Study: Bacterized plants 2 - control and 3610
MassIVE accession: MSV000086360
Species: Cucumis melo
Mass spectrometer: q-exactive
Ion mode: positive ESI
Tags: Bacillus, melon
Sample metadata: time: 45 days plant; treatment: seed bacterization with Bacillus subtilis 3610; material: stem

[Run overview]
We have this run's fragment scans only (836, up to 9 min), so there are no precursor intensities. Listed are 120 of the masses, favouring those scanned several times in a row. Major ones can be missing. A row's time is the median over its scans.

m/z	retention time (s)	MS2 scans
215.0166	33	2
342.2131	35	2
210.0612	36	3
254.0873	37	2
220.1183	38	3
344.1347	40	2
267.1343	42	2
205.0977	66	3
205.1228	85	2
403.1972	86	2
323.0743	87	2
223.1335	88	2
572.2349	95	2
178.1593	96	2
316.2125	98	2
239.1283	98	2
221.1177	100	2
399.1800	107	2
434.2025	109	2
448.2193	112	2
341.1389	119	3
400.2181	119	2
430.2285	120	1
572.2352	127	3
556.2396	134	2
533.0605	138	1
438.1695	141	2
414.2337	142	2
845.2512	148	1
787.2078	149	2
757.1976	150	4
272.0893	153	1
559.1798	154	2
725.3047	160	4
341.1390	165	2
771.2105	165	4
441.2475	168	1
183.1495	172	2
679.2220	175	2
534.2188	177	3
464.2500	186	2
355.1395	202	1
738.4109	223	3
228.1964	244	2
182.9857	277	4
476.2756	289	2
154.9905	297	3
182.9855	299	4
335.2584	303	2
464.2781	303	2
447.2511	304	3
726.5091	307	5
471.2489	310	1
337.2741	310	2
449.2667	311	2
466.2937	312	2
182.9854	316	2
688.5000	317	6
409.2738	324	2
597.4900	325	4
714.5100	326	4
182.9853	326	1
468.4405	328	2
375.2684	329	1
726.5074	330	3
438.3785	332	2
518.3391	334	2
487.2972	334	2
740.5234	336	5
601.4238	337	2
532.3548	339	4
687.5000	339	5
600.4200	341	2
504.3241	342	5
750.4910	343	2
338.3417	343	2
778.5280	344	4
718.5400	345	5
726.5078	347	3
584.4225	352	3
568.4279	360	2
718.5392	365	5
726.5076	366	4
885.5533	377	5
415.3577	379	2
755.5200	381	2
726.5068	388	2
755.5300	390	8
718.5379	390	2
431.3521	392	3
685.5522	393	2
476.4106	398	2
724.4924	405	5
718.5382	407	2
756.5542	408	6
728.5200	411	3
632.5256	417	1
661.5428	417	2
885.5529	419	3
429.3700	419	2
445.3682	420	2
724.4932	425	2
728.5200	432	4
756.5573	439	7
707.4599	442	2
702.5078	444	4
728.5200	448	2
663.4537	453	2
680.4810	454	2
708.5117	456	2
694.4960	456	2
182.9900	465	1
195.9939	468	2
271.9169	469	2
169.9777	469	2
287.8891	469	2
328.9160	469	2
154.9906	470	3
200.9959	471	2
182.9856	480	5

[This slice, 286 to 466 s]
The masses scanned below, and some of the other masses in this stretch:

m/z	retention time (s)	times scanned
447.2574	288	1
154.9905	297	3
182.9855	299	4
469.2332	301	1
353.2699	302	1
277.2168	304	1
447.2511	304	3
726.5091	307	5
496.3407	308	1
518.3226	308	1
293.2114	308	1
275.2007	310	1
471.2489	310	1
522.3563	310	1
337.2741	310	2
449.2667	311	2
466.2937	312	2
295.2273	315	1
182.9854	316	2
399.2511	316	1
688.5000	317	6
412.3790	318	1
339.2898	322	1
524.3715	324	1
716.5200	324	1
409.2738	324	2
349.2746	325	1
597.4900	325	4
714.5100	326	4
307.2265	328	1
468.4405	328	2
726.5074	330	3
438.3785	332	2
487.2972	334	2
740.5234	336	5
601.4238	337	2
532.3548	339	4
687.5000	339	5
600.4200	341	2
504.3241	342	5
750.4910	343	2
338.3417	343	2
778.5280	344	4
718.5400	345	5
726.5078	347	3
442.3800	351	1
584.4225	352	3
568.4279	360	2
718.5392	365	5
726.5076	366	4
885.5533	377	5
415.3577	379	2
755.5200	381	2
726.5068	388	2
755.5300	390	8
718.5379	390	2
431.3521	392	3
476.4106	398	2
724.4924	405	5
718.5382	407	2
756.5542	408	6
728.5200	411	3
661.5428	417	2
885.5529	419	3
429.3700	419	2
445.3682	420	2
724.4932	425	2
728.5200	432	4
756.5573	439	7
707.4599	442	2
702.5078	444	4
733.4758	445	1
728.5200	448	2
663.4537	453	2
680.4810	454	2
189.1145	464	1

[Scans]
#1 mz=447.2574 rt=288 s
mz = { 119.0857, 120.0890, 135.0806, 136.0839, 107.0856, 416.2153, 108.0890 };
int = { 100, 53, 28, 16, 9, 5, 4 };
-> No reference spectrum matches. Formula: undetermined. By mass alone: 135.0806 C9H11O+, 119.0857 C9H11+, 107.0856 C8H11+.

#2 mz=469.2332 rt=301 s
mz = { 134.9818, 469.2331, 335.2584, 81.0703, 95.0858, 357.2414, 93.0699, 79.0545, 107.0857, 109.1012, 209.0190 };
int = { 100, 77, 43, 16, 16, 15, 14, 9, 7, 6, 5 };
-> Ion C22H39NaO7P+, likely [M+Na]+ of C22H39O7P; structure open.
Peak formulas, by exact mass:
  79.0545 C6H7+
  81.0703 C6H9+
  93.0699 C7H9+
  95.0858 C7H11+
  107.0857 C8H11+
  109.1012 C8H13+
  134.9818 CH5NaO4P+
  209.0190 C4H11NaO6P+
  335.2584 C21H35O3+
  469.2331 C22H39NaO7P+ (precursor)

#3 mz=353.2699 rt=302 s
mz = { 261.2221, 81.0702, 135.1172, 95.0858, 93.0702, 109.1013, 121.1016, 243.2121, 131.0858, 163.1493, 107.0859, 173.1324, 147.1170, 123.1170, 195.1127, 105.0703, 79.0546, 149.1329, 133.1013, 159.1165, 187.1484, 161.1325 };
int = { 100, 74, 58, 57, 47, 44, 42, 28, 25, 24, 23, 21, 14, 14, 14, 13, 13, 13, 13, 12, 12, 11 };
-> Ion formula C21H37O4+; adduct and structure open. Likely class: Fatty Acyls.
Peak formulas, by exact mass:
  79.0546 C6H7+
  81.0702 C6H9+
  93.0702 C7H9+
  95.0858 C7H11+
  105.0703 C8H9+
  107.0859 C8H11+
  109.1013 C8H13+
  121.1016 C9H13+
  123.1170 C9H15+
  131.0858 C10H11+
  133.1013 C10H13+
  135.1172 C10H15+
  147.1170 C11H15+
  149.1329 C11H17+
  159.1165 C12H15+
  161.1325 C12H17+
  173.1324 C13H17+
  187.1484 C14H19+
  261.2221 C18H29O+ (loss of C3H8O3)

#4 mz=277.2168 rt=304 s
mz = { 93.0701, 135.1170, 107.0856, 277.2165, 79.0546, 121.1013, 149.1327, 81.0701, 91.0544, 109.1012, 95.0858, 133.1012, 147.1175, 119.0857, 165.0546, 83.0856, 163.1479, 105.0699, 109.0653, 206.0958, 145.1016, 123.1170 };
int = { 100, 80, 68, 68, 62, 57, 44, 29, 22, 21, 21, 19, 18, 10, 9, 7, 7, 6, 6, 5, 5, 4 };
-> Ion formula C18H29O2+; adduct and structure open.
Peak formulas, by exact mass:
  79.0546 C6H7+
  81.0701 C6H9+
  83.0856 C6H11+
  91.0544 C7H7+
  93.0701 C7H9+
  95.0858 C7H11+
  105.0699 C8H9+
  107.0856 C8H11+
  109.0653 C7H9O+
  109.1012 C8H13+
  119.0857 C9H11+
  121.1013 C9H13+
  123.1170 C9H15+
  133.1012 C10H13+
  135.1170 C10H15+
  145.1016 C11H13+
  147.1175 C11H15+
  149.1327 C11H17+
  163.1479 C12H19+
  277.2165 C18H29O2+ (precursor)

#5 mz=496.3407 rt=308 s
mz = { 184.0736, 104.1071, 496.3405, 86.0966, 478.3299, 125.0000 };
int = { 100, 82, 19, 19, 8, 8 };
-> Level 3: LPC 16:0 | C24H50NO7P | [M+H]+.
Peak formulas, by exact mass:
  86.0966 C5H12N+
  104.1071 C5H14NO+
  125.0000 C2H6O4P+
  184.0736 C5H15NO4P+
  478.3299 C24H49NO6P+ (loss of H2O)
  496.3405 C24H51NO7P+ (precursor)

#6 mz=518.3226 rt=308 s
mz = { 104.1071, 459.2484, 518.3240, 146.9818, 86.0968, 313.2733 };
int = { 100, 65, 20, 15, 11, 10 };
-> Comes out with scan 5, and the two masses fit one molecule, C24H50NO7P, as [M+H]+ there and [M+Na]+ here. C24H50NO7P, seen as [M+Na]+: LPC 16:0. The spectrum gives chain length, not branching or attachment site. (lysophosphatidylcholine).
Peak formulas, by exact mass:
  86.0968 C5H12N+
  104.1071 C5H14NO+
  146.9818 C2H5NaO4P+
  313.2733 C19H37O3+
  459.2484 C21H41NaO7P+ (loss of C3H9N)
  518.3240 C24H50NNaO7P+ (precursor)

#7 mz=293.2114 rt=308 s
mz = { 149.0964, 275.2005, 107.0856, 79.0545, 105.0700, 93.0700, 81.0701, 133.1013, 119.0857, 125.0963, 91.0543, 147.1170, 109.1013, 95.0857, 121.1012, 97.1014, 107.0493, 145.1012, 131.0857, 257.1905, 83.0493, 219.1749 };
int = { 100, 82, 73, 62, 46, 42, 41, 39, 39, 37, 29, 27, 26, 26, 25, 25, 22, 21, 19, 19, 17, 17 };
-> Ion formula C18H29O3+; adduct and structure open. Likely class: Fatty Acyls.
Peak formulas, by exact mass:
  79.0545 C6H7+
  81.0701 C6H9+
  83.0493 C5H7O+
  91.0543 C7H7+
  93.0700 C7H9+
  95.0857 C7H11+
  97.1014 C7H13+
  105.0700 C8H9+
  107.0493 C7H7O+
  107.0856 C8H11+
  109.1013 C8H13+
  119.0857 C9H11+
  121.1012 C9H13+
  125.0963 C8H13O+
  131.0857 C10H11+
  133.1013 C10H13+
  145.1012 C11H13+
  147.1170 C11H15+
  149.0964 C10H13O+
  219.1749 C15H23O+ (loss of C3H6O2)
  257.1905 C18H25O+ (loss of 2 H2O)
  275.2005 C18H27O2+ (loss of H2O)

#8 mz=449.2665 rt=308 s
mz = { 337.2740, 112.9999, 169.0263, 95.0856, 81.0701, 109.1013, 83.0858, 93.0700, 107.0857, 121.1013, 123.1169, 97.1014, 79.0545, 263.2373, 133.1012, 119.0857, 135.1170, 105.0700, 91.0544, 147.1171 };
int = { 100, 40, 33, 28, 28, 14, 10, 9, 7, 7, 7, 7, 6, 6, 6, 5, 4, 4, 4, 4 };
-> Ion C22H42O7P+, likely [M+H]+ of C22H41O7P; structure open. Likely class: Glycerophospholipids.
Possible structures for C22H41O7P [M+H]+ (probability):
  CCCCCC=CCC=CCCCCCCCC(=O)OCC(O)COP(=O)(O)OC (44%)
  CCCCCC=CCC=CCCCCCCCC(=O)OC(CO)COP(=O)(O)OC (in silico) (5%)
  not listed (51%)
Peak formulas, by exact mass:
  79.0545 C6H7+
  81.0701 C6H9+
  83.0858 C6H11+
  91.0544 C7H7+
  93.0700 C7H9+
  95.0856 C7H11+
  97.1014 C7H13+
  105.0700 C8H9+
  107.0857 C8H11+
  109.1013 C8H13+
  112.9999 CH6O4P+
  119.0857 C9H11+
  121.1013 C9H13+
  123.1169 C9H15+
  133.1012 C10H13+
  135.1170 C10H15+
  147.1171 C11H15+
  169.0263 C4H10O5P+
  263.2373 C18H31O+
  337.2740 C21H37O3+

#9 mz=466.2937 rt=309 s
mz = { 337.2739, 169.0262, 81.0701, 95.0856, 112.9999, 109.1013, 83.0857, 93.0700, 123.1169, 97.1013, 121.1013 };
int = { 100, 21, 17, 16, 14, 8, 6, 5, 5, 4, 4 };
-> Appears at about the same time as scan 8, and the two masses fit one molecule, C22H41O7P, as [M+H]+ there and [M+NH4]+ here. Tentatively CCCCCC=CCC=CCCCCCCCC(=O)OCC(O)COP(=O)(O)OC or a related isomer (C22H41O7P, [M+NH4]+). Likely class: Glycerophospholipids.
Peak formulas, by exact mass:
  81.0701 C6H9+
  83.0857 C6H11+
  93.0700 C7H9+
  95.0856 C7H11+
  97.1013 C7H13+
  109.1013 C8H13+
  112.9999 CH6O4P+
  121.1013 C9H13+
  123.1169 C9H15+
  169.0262 C4H10O5P+
  337.2739 C21H37O3+

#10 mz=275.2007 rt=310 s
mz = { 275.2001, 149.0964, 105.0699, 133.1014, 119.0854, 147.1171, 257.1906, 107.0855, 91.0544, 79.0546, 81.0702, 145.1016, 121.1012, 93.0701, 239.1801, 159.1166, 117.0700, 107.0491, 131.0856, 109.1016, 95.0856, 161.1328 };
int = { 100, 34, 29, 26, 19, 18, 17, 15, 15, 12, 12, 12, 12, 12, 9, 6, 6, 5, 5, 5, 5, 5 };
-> Ion formula C18H27O2+; adduct and structure open.
Peak formulas, by exact mass:
  79.0546 C6H7+
  81.0702 C6H9+
  91.0544 C7H7+
  93.0701 C7H9+
  95.0856 C7H11+
  105.0699 C8H9+
  107.0491 C7H7O+
  107.0855 C8H11+
  109.1016 C8H13+
  117.0700 C9H9+
  119.0854 C9H11+
  121.1012 C9H13+
  131.0856 C10H11+
  133.1014 C10H13+
  145.1016 C11H13+
  147.1171 C11H15+
  149.0964 C10H13O+
  159.1166 C12H15+
  161.1328 C12H17+
  239.1801 C18H23+ (loss of 2 H2O)
  257.1906 C18H25O+ (loss of H2O)
  275.2001 C18H27O2+ (precursor)

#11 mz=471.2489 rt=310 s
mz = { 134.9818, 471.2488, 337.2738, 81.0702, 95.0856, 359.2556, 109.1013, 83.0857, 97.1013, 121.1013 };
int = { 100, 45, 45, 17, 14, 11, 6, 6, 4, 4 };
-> Elutes with scan 9, and together they fit one molecule, C22H41O7P, as [M+NH4]+ there and [M+Na]+ here. The ion is then C22H41NaO7P+.
Possible structures for C22H41O7P [M+Na]+ (probability):
  CCCCCC=CCC=CCCCCCCCC(=O)OCC(O)COP(=O)(O)OC (43%)
  CCCCCC=CCC=CCCCCCCCC(=O)OC(CO)COP(=O)(O)OC (in silico) (6%)
  not listed (51%)
Peak formulas, by exact mass:
  81.0702 C6H9+
  83.0857 C6H11+
  95.0856 C7H11+
  97.1013 C7H13+
  109.1013 C8H13+
  121.1013 C9H13+
  134.9818 CH5NaO4P+
  337.2738 C21H37O3+
  359.2556 C21H36NaO3+
  471.2488 C22H41NaO7P+ (precursor)

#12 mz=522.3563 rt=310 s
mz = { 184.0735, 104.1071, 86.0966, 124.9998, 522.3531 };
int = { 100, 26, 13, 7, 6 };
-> [M+H]+ of LPC 18:1, C26H52NO7P (rule-based lipid annotation).
Peak formulas, by exact mass:
  86.0966 C5H12N+
  104.1071 C5H14NO+
  124.9998 C2H6O4P+
  184.0735 C5H15NO4P+
  522.3531 C26H53NO7P+ (precursor)

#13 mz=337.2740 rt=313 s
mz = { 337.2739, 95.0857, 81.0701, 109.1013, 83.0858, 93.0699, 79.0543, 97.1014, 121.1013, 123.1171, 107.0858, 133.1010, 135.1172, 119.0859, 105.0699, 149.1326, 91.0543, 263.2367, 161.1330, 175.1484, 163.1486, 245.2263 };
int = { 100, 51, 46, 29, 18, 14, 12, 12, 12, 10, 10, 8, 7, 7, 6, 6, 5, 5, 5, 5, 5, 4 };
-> Ion formula C21H37O3+; adduct and structure open.
Peak formulas, by exact mass:
  79.0543 C6H7+
  81.0701 C6H9+
  83.0858 C6H11+
  91.0543 C7H7+
  93.0699 C7H9+
  95.0857 C7H11+
  97.1014 C7H13+
  105.0699 C8H9+
  107.0858 C8H11+
  109.1013 C8H13+
  119.0859 C9H11+
  121.1013 C9H13+
  123.1171 C9H15+
  133.1010 C10H13+
  135.1172 C10H15+
  149.1326 C11H17+
  161.1330 C12H17+
  163.1486 C12H19+
  175.1484 C13H19+
  245.2263 C18H29+ (loss of C3H8O3)
  263.2367 C18H31O+ (loss of C3H6O2)
  337.2739 C21H37O3+ (precursor)

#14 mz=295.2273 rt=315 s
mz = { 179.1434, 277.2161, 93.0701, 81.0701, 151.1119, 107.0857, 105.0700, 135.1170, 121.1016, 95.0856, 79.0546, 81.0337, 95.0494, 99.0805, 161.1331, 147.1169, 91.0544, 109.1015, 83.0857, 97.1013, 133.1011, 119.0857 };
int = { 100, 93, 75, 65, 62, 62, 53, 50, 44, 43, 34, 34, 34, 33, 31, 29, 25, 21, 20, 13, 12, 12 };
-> Ion C18H31O3+, likely [M+H]+ of C18H30O3; structure open.
Peak formulas, by exact mass:
  79.0546 C6H7+
  81.0337 C5H5O+
  81.0701 C6H9+
  83.0857 C6H11+
  91.0544 C7H7+
  93.0701 C7H9+
  95.0494 C6H7O+
  95.0856 C7H11+
  97.1013 C7H13+
  99.0805 C6H11O+
  105.0700 C8H9+
  107.0857 C8H11+
  109.1015 C8H13+
  119.0857 C9H11+
  121.1016 C9H13+
  133.1011 C10H13+
  135.1170 C10H15+
  147.1169 C11H15+
  151.1119 C10H15O+
  161.1331 C12H17+
  179.1434 C12H19O+
  277.2161 C18H29O2+ (loss of H2O)

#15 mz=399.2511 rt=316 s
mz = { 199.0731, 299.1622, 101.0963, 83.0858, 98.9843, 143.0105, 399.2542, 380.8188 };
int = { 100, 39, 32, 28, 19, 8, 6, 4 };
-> [M+H]+ of Tri(butoxyethyl)phosphate (C18H39O7P); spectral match. CCCCOCCOP(=O)(OCCOCCCC)OCCOCCCC. (Organic phosphoric acids and derivatives).
Peak formulas, by exact mass:
  83.0858 C6H11+
  98.9843 H4O4P+
  101.0963 C6H13O+ (*CCOCCCC)
  143.0105 C2H8O5P+
  199.0731 C6H16O5P+
  299.1622 C12H28O6P+ (*OP(=O)(OCCOCCCC)OCCOCCCC)
  399.2542 C18H40O7P+ (precursor)

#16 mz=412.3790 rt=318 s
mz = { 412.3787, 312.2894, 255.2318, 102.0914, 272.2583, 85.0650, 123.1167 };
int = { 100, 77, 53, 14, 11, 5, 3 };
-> Ion C25H50NO3+, likely [M+H]+ of C25H49NO3; structure open. Likely class: Fatty Acyls.
Possible structures for C25H49NO3 [M+H]+ (probability):
  CCCCCCCCCCCCCC(=O)OCCN1C(C)(C)CC(O)CC1(C)C (in silico) (18%)
  not listed (82%)
Peak formulas, by exact mass:
  85.0650 C5H9O+
  102.0914 C5H12NO+
  123.1167 C9H15+
  255.2318 C16H31O2+
  272.2583 C16H34NO2+
  312.2894 C19H38NO2+
  412.3787 C25H50NO3+ (precursor)

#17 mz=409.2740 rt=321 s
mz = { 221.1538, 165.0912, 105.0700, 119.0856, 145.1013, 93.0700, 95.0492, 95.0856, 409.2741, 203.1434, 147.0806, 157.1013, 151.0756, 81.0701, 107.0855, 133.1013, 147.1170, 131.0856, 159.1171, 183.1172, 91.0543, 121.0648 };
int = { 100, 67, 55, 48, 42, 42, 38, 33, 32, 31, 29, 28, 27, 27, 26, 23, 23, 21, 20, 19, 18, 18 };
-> Ion formula C27H37O3+; adduct and structure open. Likely class: Prenol lipids.
Peak formulas, by exact mass:
  81.0701 C6H9+
  91.0543 C7H7+
  93.0700 C7H9+
  95.0492 C6H7O+
  95.0856 C7H11+
  105.0700 C8H9+
  107.0855 C8H11+
  119.0856 C9H11+
  121.0648 C8H9O+
  131.0856 C10H11+
  133.1013 C10H13+
  145.1013 C11H13+
  147.0806 C10H11O+
  147.1170 C11H15+
  151.0756 C9H11O2+
  157.1013 C12H13+
  159.1171 C12H15+
  165.0912 C10H13O2+
  183.1172 C14H15+
  203.1434 C14H19O+
  221.1538 C14H21O2+
  409.2741 C27H37O3+ (precursor)

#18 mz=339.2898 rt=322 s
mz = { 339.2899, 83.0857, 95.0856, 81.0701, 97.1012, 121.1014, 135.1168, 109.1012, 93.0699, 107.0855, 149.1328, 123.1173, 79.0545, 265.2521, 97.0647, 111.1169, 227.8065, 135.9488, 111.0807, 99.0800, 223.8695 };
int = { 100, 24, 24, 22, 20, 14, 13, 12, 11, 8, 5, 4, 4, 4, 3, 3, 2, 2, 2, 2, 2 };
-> Ion formula C21H39O3+; adduct and structure open. Likely class: Glycerolipids.
Peak formulas, by exact mass:
  79.0545 C6H7+
  81.0701 C6H9+
  83.0857 C6H11+
  93.0699 C7H9+
  95.0856 C7H11+
  97.0647 C6H9O+
  97.1012 C7H13+
  99.0800 C6H11O+
  107.0855 C8H11+
  109.1012 C8H13+
  111.0807 C7H11O+
  111.1169 C8H15+
  121.1014 C9H13+
  123.1173 C9H15+
  135.1168 C10H15+
  149.1328 C11H17+
  265.2521 C18H33O+ (loss of C3H6O2)
  339.2899 C21H39O3+ (precursor)

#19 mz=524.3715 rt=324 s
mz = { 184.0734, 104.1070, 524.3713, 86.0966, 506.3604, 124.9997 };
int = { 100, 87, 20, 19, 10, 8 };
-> Fragments are those of a lysophosphatidylcholine. Mass fits LPC 18:0, C26H54NO7P, as [M+H]+.
Peak formulas, by exact mass:
  86.0966 C5H12N+
  104.1070 C5H14NO+
  124.9997 C2H6O4P+
  184.0734 C5H15NO4P+
  506.3604 C26H53NO6P+ (loss of H2O)
  524.3713 C26H55NO7P+ (precursor)

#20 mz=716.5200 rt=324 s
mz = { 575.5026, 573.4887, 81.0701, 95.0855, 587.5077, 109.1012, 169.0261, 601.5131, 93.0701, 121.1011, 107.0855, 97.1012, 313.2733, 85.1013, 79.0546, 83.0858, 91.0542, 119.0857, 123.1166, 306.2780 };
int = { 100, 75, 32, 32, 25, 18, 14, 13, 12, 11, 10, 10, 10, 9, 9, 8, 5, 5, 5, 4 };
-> PE 34:2, C39H74NO8P, [M+H]+; phosphatidylethanolamine by its class-specific fragments. Only the total of carbons and double bonds is known.
Peak formulas, by exact mass:
  79.0546 C6H7+
  81.0701 C6H9+
  83.0858 C6H11+
  85.1013 C6H13+
  91.0542 C7H7+
  93.0701 C7H9+
  95.0855 C7H11+
  97.1012 C7H13+
  107.0855 C8H11+
  109.1012 C8H13+
  119.0857 C9H11+
  121.1011 C9H13+
  123.1166 C9H15+
  169.0261 C4H10O5P+
  313.2733 C19H37O3+
  573.4887 C37H65O4+
  575.5026 C37H67O4+

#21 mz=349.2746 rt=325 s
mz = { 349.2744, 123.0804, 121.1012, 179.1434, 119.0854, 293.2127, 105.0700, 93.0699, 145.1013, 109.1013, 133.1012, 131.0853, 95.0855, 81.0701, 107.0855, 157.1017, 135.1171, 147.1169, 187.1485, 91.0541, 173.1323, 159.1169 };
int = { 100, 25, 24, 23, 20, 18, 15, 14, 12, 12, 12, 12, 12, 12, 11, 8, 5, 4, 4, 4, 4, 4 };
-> Ion formula C22H37O3+; adduct and structure open.
Peak formulas, by exact mass:
  81.0701 C6H9+
  91.0541 C7H7+
  93.0699 C7H9+
  95.0855 C7H11+
  105.0700 C8H9+
  107.0855 C8H11+
  109.1013 C8H13+
  119.0854 C9H11+
  121.1012 C9H13+
  123.0804 C8H11O+
  131.0853 C10H11+
  133.1012 C10H13+
  135.1171 C10H15+
  145.1013 C11H13+
  147.1169 C11H15+
  157.1017 C12H13+
  159.1169 C12H15+
  173.1323 C13H17+
  179.1434 C12H19O+
  187.1485 C14H19+
  349.2744 C22H37O3+ (precursor)

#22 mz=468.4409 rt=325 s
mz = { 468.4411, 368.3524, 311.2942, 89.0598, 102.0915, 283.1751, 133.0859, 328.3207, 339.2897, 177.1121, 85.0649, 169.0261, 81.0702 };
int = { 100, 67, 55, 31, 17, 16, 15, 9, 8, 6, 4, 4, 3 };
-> Tentatively CCCCCCCCCCCCCCCCCC(=O)OCCN1C(C)(C)CC(O)CC1(C)C or a related isomer (C29H57NO3, [M+H]+).
Peak formulas, by exact mass:
  81.0702 C6H9+
  85.0649 C5H9O+
  102.0915 C5H12NO+
  311.2942 C20H39O2+
  328.3207 C20H42NO2+
  339.2897 C21H39O3+
  368.3524 C23H46NO2+
  468.4411 C29H58NO3+ (precursor)

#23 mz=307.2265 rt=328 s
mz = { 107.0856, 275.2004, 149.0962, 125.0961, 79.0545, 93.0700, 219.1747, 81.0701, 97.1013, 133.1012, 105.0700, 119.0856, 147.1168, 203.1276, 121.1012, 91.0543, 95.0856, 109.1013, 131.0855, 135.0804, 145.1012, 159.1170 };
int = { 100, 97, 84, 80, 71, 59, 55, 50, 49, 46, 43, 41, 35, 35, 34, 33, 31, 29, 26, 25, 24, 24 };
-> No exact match. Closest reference: FA 18:4;O ([M+H]+ 293.2111), shifted by +14.0157 (+CH2). Ion C19H31O3+, neutral C19H30O3. Suggests one more CH2 (methylated form or homolog). The formula is firmer than the structure.
Peak formulas, by exact mass:
  79.0545 C6H7+
  81.0701 C6H9+
  91.0543 C7H7+
  93.0700 C7H9+
  95.0856 C7H11+
  97.1013 C7H13+
  105.0700 C8H9+
  107.0856 C8H11+
  109.1013 C8H13+
  119.0856 C9H11+
  121.1012 C9H13+
  125.0961 C8H13O+
  131.0855 C10H11+
  133.1012 C10H13+
  135.0804 C9H11O+
  145.1012 C11H13+
  147.1168 C11H15+
  149.0962 C10H13O+
  159.1170 C12H15+
  275.2004 C18H27O2+ (loss of CH4O)

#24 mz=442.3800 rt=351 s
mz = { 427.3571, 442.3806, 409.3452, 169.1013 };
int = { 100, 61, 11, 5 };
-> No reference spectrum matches. Candidate ion formulas, none certain: C28H48N3O+ 0.79. The first would be C28H47N3O as [M+H]+.

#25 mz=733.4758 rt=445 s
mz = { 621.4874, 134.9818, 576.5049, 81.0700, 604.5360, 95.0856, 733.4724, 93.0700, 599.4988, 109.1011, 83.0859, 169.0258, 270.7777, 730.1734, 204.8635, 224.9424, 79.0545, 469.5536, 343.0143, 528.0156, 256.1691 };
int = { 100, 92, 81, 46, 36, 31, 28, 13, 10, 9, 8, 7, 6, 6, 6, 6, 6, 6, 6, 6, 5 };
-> Tentative composition C40H71NaO8P+.
Peak formulas, by exact mass:
  79.0545 C6H7+
  81.0700 C6H9+
  83.0859 C6H11+
  93.0700 C7H9+
  95.0856 C7H11+
  109.1011 C8H13+
  134.9818 CH5NaO4P+
  733.4724 C40H71NaO8P+ (precursor)

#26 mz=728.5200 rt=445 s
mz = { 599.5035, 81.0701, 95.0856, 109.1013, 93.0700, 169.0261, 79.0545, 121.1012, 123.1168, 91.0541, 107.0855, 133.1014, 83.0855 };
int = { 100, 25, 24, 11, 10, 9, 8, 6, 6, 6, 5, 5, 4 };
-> Likely CCCCCC=CCC=CCCCCCCCC(=O)OCC(COP(=O)(O)OC)OC(=O)CCCCCCCC=CCC=CCCCCC or a close isomer (C40H71O8P, [M+NH4]+). Likely class: Glycerophospholipids.
Peak formulas, by exact mass:
  79.0545 C6H7+
  81.0701 C6H9+
  83.0855 C6H11+
  91.0541 C7H7+
  93.0700 C7H9+
  95.0856 C7H11+
  107.0855 C8H11+
  109.1013 C8H13+
  121.1012 C9H13+
  123.1168 C9H15+
  133.1014 C10H13+
  169.0261 C4H10O5P+
  599.5035 C39H67O4+

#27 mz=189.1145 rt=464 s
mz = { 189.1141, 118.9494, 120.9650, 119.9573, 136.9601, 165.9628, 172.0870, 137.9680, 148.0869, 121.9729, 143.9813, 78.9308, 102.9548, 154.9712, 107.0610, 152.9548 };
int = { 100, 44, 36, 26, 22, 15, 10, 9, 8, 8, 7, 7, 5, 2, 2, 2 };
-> Reads as inorganic or metal-containing ion.

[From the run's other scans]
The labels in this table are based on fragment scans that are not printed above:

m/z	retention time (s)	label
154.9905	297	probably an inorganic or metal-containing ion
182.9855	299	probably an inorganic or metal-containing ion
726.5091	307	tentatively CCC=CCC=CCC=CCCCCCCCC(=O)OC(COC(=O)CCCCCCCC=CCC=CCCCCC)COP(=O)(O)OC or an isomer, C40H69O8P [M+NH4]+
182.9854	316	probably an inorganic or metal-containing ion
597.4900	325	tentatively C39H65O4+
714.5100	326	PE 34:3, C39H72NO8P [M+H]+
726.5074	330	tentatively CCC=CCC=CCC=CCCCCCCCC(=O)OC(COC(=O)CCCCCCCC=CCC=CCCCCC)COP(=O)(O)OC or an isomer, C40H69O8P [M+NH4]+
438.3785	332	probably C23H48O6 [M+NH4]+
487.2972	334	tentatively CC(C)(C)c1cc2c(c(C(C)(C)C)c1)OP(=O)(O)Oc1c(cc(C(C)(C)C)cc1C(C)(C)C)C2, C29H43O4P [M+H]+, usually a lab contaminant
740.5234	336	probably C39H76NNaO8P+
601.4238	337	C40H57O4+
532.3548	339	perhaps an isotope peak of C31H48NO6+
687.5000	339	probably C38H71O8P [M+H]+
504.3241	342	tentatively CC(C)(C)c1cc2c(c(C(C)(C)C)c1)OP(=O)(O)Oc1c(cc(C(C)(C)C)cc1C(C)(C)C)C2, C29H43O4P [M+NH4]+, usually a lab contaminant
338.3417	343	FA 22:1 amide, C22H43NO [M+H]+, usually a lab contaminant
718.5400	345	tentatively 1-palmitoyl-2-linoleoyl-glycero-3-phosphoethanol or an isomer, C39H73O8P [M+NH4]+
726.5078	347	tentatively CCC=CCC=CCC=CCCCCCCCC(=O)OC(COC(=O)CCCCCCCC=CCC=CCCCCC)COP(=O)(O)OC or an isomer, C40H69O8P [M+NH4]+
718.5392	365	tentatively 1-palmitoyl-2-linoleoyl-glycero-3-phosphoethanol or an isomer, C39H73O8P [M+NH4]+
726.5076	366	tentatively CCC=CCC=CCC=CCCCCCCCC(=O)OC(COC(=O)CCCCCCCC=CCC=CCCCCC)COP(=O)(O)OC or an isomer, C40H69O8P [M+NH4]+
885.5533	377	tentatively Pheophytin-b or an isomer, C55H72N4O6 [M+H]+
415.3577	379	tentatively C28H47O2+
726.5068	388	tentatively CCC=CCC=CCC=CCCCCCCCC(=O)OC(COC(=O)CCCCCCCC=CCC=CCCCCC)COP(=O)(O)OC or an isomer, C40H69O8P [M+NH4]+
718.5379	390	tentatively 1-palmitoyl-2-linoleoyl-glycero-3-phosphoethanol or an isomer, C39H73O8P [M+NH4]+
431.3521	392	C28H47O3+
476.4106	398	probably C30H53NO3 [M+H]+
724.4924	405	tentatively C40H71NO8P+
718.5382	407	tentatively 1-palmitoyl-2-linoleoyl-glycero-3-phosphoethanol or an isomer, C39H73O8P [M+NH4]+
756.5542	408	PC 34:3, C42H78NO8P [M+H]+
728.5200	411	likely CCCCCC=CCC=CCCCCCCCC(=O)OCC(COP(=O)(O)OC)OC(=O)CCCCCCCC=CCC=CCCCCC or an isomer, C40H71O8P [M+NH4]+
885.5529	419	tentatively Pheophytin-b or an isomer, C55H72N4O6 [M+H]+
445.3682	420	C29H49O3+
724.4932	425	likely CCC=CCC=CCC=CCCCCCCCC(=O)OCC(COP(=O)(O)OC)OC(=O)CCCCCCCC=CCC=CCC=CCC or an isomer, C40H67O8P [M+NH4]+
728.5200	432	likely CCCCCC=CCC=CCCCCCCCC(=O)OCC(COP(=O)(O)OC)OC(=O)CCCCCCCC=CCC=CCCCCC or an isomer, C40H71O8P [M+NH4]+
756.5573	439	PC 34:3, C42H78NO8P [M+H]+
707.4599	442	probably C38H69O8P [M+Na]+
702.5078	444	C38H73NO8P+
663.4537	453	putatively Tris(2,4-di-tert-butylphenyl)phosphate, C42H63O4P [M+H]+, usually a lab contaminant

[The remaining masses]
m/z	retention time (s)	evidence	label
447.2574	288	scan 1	unassigned
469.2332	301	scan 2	probably C22H39O7P [M+Na]+
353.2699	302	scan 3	C21H37O4+
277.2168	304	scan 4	C18H29O2+
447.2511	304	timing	probably [M+H]+ of the molecule that gives 469.2332 (C22H39O7P)
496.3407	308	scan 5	LPC 16:0, C24H50NO7P [M+H]+
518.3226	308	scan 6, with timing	probably [M+Na]+ of the molecule that gives 496.3407 (LPC 16:0)
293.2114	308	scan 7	C18H29O3+
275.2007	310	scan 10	C18H27O2+
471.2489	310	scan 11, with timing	probably [M+Na]+ of the molecule that gives 466.2937 (tentatively CCCCCC=CCC=CCCCCCCCC(=O)OCC(O)COP(=O)(O)OC or an isomer)
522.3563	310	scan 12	LPC 18:1, C26H52NO7P [M+H]+
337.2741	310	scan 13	C21H37O3+
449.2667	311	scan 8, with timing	probably [M+H]+ of the molecule that gives 466.2937 (tentatively CCCCCC=CCC=CCCCCCCCC(=O)OCC(O)COP(=O)(O)OC or an isomer)
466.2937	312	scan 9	tentatively CCCCCC=CCC=CCCCCCCCC(=O)OCC(O)COP(=O)(O)OC or an isomer, C22H41O7P [M+NH4]+
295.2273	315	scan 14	probably C18H30O3 [M+H]+
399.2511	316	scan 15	putatively Tri(butoxyethyl)phosphate, C18H39O7P [M+H]+, usually a lab contaminant
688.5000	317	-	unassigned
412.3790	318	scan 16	probably C25H49NO3 [M+H]+
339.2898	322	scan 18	C21H39O3+
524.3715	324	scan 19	LPC 18:0, C26H54NO7P [M+H]+
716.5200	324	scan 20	PE 34:2, C39H74NO8P [M+H]+
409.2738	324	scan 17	C27H37O3+
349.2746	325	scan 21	C22H37O3+
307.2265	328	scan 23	probably C19H30O3 [M+H]+
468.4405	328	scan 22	tentatively CCCCCCCCCCCCCCCCCC(=O)OCCN1C(C)(C)CC(O)CC1(C)C or an isomer, C29H57NO3 [M+H]+, usually a lab contaminant
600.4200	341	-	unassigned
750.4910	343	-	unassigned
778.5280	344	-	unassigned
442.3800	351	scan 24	unassigned
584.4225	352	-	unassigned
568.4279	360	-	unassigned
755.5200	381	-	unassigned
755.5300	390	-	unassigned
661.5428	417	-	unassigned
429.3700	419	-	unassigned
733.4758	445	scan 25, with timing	probably [M+Na]+ of the molecule that gives 728.5200 (C40H71O8P)
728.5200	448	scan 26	likely CCCCCC=CCC=CCCCCCCCC(=O)OCC(COP(=O)(O)OC)OC(=O)CCCCCCCC=CCC=CCCCCC or an isomer, C40H71O8P [M+NH4]+
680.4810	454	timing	probably [M+NH4]+ of the molecule that gives 663.4537 (putatively Tris(2,4-di-tert-butylphenyl)phosphate), usually a lab contaminant
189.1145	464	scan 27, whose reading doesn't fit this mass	unassigned

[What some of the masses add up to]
- At 301 s, 2 masses probably come from one molecule, C22H39O7P: 469.2332 [M+Na]+ and 447.2511 [M+H]+.
- At 308 s, 2 masses probably come from one molecule, LPC 16:0 (C24H50NO7P): 496.3407 [M+H]+ and 518.3226 [M+Na]+.
- At 312 s, 3 masses probably come from one molecule, tentatively CCCCCC=CCC=CCCCCCCCC(=O)OCC(O)COP(=O)(O)OC or an isomer (C22H41O7P): 466.2937 [M+NH4]+, 449.2667 [M+H]+ and 471.2489 [M+Na]+.
- At 448 s, 2 masses probably come from one molecule, likely CCCCCC=CCC=CCCCCCCCC(=O)OCC(COP(=O)(O)OC)OC(=O)CCCCCCCC=CCC=CCCCCC or an isomer (C40H71O8P): 728.5200 [M+NH4]+ and 733.4758 [M+Na]+.
- At 453 s, 2 masses probably come from one molecule, putatively Tris(2,4-di-tert-butylphenyl)phosphate (C42H63O4P), usually a lab contaminant: 663.4537 [M+H]+ and 680.4810 [M+NH4]+.